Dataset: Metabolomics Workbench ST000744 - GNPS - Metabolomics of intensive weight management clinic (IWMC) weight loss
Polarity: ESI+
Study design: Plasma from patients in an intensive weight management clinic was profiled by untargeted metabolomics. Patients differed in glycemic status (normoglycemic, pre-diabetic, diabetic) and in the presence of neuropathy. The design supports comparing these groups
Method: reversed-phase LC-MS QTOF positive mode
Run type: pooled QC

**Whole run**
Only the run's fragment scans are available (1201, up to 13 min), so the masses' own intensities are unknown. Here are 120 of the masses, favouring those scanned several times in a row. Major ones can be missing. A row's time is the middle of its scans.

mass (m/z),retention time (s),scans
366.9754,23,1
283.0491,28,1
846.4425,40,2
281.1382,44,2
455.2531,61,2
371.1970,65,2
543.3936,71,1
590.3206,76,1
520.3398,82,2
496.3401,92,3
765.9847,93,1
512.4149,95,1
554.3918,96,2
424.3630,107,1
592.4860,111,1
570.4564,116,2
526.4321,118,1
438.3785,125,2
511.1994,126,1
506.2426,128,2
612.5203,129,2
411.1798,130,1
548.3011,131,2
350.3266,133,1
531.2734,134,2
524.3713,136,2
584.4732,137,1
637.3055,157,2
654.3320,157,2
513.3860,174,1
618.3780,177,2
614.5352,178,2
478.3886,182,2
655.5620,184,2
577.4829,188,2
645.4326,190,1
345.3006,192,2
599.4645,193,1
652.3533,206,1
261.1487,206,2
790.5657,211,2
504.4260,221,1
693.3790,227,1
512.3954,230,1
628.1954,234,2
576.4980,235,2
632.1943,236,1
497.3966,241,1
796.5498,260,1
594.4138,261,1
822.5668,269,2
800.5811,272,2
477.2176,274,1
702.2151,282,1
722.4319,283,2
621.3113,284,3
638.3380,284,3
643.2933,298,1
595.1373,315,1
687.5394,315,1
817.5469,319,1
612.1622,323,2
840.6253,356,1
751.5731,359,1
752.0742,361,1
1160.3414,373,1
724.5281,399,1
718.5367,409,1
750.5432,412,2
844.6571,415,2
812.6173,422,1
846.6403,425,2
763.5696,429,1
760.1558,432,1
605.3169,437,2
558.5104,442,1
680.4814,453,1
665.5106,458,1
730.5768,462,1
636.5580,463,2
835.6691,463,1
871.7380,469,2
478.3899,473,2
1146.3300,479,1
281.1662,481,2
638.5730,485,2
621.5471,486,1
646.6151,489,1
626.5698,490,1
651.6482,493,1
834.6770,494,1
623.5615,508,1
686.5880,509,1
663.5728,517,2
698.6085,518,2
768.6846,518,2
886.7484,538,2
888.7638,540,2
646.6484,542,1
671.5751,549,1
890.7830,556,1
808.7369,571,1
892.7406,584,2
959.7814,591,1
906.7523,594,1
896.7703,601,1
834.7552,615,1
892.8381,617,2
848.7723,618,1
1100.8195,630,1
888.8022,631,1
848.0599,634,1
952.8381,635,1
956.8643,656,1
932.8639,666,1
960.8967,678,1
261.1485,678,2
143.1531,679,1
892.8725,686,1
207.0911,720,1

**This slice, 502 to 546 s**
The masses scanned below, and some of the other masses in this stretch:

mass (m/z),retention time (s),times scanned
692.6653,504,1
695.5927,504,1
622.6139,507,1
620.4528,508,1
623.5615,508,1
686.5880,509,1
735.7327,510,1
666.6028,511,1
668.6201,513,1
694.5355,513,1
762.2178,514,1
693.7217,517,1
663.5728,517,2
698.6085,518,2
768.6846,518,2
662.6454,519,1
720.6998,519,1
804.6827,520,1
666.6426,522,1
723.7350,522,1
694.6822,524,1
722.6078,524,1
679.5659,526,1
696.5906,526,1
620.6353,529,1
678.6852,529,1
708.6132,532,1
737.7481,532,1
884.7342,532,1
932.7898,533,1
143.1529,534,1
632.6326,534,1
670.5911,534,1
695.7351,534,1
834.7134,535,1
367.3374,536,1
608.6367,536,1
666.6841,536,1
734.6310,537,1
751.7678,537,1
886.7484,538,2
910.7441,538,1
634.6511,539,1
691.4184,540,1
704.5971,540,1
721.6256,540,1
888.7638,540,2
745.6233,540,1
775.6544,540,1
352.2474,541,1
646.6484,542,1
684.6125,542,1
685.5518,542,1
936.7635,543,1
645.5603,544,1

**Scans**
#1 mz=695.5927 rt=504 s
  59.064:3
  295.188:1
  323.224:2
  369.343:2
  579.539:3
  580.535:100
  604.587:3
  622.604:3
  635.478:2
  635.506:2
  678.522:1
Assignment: Best ion formula, uncertain: C41H79N2O6+. Another ion of the same compound would help confirm this. (p = 0.61)

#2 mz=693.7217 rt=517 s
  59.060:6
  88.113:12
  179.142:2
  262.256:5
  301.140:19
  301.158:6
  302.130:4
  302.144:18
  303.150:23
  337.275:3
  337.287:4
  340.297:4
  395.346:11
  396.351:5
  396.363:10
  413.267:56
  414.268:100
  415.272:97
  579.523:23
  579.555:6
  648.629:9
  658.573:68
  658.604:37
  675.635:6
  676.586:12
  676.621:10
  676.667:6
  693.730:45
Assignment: Fragments with one fitting formula: 88.113 C5H14N+, 59.060 C2H7N2+.

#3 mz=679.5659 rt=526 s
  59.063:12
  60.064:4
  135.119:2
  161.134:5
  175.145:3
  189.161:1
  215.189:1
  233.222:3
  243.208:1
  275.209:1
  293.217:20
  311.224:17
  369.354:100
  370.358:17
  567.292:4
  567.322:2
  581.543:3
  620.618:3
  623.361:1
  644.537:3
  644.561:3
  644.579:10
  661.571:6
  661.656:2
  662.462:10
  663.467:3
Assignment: Best ion formula, uncertain: C45H75O4+. (p = 0.72) Likely class: Steroids and steroid derivatives. This scan alone may not settle the call.

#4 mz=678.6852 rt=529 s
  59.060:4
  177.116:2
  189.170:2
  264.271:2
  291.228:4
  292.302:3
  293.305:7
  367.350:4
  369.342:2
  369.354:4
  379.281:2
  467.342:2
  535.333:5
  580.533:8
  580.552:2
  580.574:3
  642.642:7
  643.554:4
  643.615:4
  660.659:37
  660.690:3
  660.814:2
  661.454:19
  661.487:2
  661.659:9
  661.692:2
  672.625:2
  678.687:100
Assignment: Likely inorganic or metal-containing ion. This scan alone may not settle the call. (p = 0.78)

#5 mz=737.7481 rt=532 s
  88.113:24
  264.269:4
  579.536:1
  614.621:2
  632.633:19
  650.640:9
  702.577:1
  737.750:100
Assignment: Fragments with one fitting formula: 88.113 C5H14N+. Tentative formulas, best first: C47H97N2O3+, score 0.19.

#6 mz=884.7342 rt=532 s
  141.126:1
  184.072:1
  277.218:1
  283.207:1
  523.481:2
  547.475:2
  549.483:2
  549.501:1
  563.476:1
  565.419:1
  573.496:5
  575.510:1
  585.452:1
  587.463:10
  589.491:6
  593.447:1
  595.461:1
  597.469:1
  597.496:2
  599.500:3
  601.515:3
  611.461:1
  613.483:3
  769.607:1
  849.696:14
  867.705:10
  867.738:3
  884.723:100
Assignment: Neutral losses: NH3 to 867.705, H2O + NH3 to 849.696. Best ion formula, uncertain: C55H98NO7+. This scan alone may not settle the call. (p = 0.72)

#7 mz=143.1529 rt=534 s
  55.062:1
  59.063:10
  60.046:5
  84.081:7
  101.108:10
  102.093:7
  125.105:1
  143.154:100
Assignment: Peaks explained: 101.108 C5H13N2+, 84.081 C5H10N+. Likely formula C8H18N2 ([M+H]+, ion C8H19N2+).

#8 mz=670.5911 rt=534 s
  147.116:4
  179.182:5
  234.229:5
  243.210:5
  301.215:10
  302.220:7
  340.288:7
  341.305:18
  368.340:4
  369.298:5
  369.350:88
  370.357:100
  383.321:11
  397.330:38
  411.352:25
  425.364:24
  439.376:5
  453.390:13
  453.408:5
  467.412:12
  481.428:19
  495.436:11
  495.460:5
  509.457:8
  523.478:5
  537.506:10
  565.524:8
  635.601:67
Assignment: Ion formula C42H81KNO2+; adduct and structure open. Another ion of the same compound would help confirm this.

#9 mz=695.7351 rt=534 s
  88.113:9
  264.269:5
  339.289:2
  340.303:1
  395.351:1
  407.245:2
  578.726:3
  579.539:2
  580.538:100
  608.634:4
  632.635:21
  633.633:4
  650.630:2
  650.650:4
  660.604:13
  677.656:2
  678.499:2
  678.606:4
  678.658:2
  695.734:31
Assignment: Likely inorganic or metal-containing ion. (p = 0.80)

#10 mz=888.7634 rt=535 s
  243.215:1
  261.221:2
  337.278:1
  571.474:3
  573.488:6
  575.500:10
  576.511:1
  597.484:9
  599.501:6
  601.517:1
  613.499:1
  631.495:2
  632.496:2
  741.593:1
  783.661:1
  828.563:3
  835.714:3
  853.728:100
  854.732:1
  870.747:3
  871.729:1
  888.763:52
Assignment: Neutral losses: H2O + NH3 to 853.728. Fragments: 853.728 C55H97O6+, 599.501 C39H67O4+, 575.500 C37H67O4+, 573.488 C37H65O4+. Likely formula C55H98O7 ([M+NH4]+, ion C55H102NO7+). (p = 0.98) Likely class: Glycerolipids.

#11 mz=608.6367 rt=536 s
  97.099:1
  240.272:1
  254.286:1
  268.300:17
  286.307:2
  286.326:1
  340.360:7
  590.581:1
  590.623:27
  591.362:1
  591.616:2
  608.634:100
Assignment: Neutral losses: H2O to 590.623. Tentative formulas, best first: C40H82NO2+, score 0.89. The first would be C40H81NO2 as [M+H]+. Under C40H82NO2+: peaks explained: 590.623 C40H80NO+, 268.300 C18H38N+.

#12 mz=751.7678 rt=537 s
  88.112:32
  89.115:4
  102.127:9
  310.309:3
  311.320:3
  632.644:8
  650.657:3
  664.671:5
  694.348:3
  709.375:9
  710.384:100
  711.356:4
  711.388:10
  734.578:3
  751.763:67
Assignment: Fragments with one fitting formula: 102.127 C6H16N+, 88.112 C5H14N+.

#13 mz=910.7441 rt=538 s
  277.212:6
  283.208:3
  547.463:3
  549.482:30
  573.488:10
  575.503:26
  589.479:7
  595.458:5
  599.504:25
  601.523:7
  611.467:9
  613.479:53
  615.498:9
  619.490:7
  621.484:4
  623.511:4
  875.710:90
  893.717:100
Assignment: Neutral losses: NH3 to 893.717. Peaks explained: 893.717 C57H97O7+, 875.710 C57H95O6+, 613.479 C39H65O5+. Likely formula C57H96O7 ([M+NH4]+, ion C57H100NO7+). (p = 0.95) Likely class: Glycerolipids.

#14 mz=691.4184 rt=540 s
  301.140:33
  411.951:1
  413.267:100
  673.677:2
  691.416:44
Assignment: Best ion formula, uncertain: C40H60NaO8+. This scan alone may not settle the call. (p = 0.76)

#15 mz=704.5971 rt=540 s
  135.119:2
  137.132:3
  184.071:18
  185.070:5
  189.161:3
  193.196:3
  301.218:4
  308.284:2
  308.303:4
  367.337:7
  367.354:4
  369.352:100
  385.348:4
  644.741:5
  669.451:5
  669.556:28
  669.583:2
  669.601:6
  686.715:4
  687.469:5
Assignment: Neutral losses: H2O + NH3 to 669.556. Peaks explained: 669.556 C47H73O2+, 369.352 C27H45+, 367.354 C24H47O2+, 367.337 C27H43+. Likely the lipid CE 20:5;O (C47H74O3, [M+NH4]+). (p = 0.89)

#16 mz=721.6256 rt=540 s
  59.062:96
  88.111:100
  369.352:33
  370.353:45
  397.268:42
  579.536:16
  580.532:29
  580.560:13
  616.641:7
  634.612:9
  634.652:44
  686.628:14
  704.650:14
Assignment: Best ion formula, uncertain: C47H81N2O3+. Another ion of the same compound would help confirm this. (p = 0.86)

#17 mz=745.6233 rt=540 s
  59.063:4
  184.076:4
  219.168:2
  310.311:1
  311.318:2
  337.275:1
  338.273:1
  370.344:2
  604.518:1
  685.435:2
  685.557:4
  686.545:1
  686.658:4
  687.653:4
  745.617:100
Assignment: Neutral losses: C3H9N to 686.545. Peaks explained: 686.545 C39H77NO6P+, 685.557 C40H78O6P+, 310.311 C20H40NO+, 219.168 C10H23N2O3+, 184.076 C12H10NO+. Best ion formula, uncertain: C42H86N2O6P+. (p = 0.80)

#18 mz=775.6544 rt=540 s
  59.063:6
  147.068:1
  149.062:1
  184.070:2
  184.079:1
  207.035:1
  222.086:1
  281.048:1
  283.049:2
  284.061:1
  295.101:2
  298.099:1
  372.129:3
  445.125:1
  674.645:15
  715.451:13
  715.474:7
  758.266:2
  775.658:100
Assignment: Best ion formula, uncertain: C47H87N2O6+. Another ion of the same compound would help confirm this.

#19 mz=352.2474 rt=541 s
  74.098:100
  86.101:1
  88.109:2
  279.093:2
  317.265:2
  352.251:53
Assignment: Ion formula C20H34NO4+; adduct and structure open. This scan alone may not settle the call.

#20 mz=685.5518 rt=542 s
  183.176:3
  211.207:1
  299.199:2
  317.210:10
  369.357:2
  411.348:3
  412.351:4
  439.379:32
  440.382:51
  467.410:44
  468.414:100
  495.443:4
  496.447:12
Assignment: Best ion formula, uncertain: C45H74NaO3+. Another ion of the same compound would help confirm this.

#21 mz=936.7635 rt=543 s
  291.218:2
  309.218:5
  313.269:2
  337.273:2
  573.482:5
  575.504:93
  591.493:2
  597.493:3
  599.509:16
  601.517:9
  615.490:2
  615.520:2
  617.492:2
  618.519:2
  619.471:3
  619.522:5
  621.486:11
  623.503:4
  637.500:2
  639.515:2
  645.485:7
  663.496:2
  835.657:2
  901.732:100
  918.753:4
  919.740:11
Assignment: Ion formula C57H103NNaO7+; adduct and structure open. Another ion of the same compound would help confirm this. (p = 0.95)

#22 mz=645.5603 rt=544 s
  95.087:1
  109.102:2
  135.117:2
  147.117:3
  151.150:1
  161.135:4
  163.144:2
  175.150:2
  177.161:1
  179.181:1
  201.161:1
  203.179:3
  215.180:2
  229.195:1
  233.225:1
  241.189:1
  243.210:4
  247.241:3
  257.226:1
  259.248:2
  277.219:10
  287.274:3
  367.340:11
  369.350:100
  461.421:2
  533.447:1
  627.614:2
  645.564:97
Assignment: Tentatively the lipid CE 18:4 (C45H72O2, [M+H]+). (p = 0.60)

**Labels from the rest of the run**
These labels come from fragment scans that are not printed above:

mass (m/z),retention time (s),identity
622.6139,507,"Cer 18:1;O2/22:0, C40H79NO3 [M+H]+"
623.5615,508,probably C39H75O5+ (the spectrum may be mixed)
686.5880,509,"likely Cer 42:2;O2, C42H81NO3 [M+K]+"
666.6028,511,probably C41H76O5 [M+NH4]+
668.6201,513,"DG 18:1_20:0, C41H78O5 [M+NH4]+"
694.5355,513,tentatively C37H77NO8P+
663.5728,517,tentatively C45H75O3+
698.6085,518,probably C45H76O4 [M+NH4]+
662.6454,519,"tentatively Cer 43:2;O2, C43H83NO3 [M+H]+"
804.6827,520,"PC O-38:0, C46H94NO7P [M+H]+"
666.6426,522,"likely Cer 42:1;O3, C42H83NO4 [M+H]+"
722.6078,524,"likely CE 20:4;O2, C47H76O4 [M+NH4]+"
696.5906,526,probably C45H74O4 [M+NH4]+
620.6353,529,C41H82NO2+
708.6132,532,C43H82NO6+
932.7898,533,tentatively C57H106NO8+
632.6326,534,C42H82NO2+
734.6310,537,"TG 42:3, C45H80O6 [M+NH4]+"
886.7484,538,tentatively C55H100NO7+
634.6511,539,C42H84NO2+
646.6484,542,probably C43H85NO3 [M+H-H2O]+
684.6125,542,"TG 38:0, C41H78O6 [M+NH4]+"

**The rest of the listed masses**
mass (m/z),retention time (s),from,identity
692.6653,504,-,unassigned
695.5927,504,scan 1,tentatively C41H79N2O6+
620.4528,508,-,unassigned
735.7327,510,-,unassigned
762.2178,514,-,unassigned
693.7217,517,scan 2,unassigned
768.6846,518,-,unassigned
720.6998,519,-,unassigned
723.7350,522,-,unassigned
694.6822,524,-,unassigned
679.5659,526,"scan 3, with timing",probably [M+H]+ of the molecule that gives 696.5906 (C45H74O4)
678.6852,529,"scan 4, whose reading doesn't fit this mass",unassigned
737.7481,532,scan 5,unassigned
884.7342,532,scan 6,tentatively C55H98NO7+
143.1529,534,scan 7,probably C8H18N2 [M+H]+
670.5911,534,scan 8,probably C42H81KNO2+
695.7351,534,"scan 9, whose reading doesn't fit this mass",unassigned
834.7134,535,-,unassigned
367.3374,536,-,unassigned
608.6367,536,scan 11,unassigned
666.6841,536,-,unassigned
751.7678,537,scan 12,unassigned
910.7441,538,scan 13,probably C57H96O7 [M+NH4]+
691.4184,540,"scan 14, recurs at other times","tentatively C40H60NaO8+ (perhaps background, or a peak's tail)"
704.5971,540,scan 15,"likely CE 20:5;O, C47H74O3 [M+NH4]+"
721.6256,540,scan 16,tentatively C47H81N2O3+
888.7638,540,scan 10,probably C55H98O7 [M+NH4]+
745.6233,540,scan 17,tentatively C42H86N2O6P+
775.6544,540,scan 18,tentatively C47H87N2O6+
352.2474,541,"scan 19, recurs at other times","probably C20H34NO4+ (perhaps background, or a peak's tail)"
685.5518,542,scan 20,tentatively C45H74NaO3+
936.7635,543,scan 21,probably C57H103NNaO7+
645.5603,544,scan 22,"tentatively CE 18:4, C45H72O2 [M+H]+"

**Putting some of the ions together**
- At 526 s, 2 masses probably come from one molecule, C45H74O4: 696.5906 [M+NH4]+ and 679.5659 [M+H]+.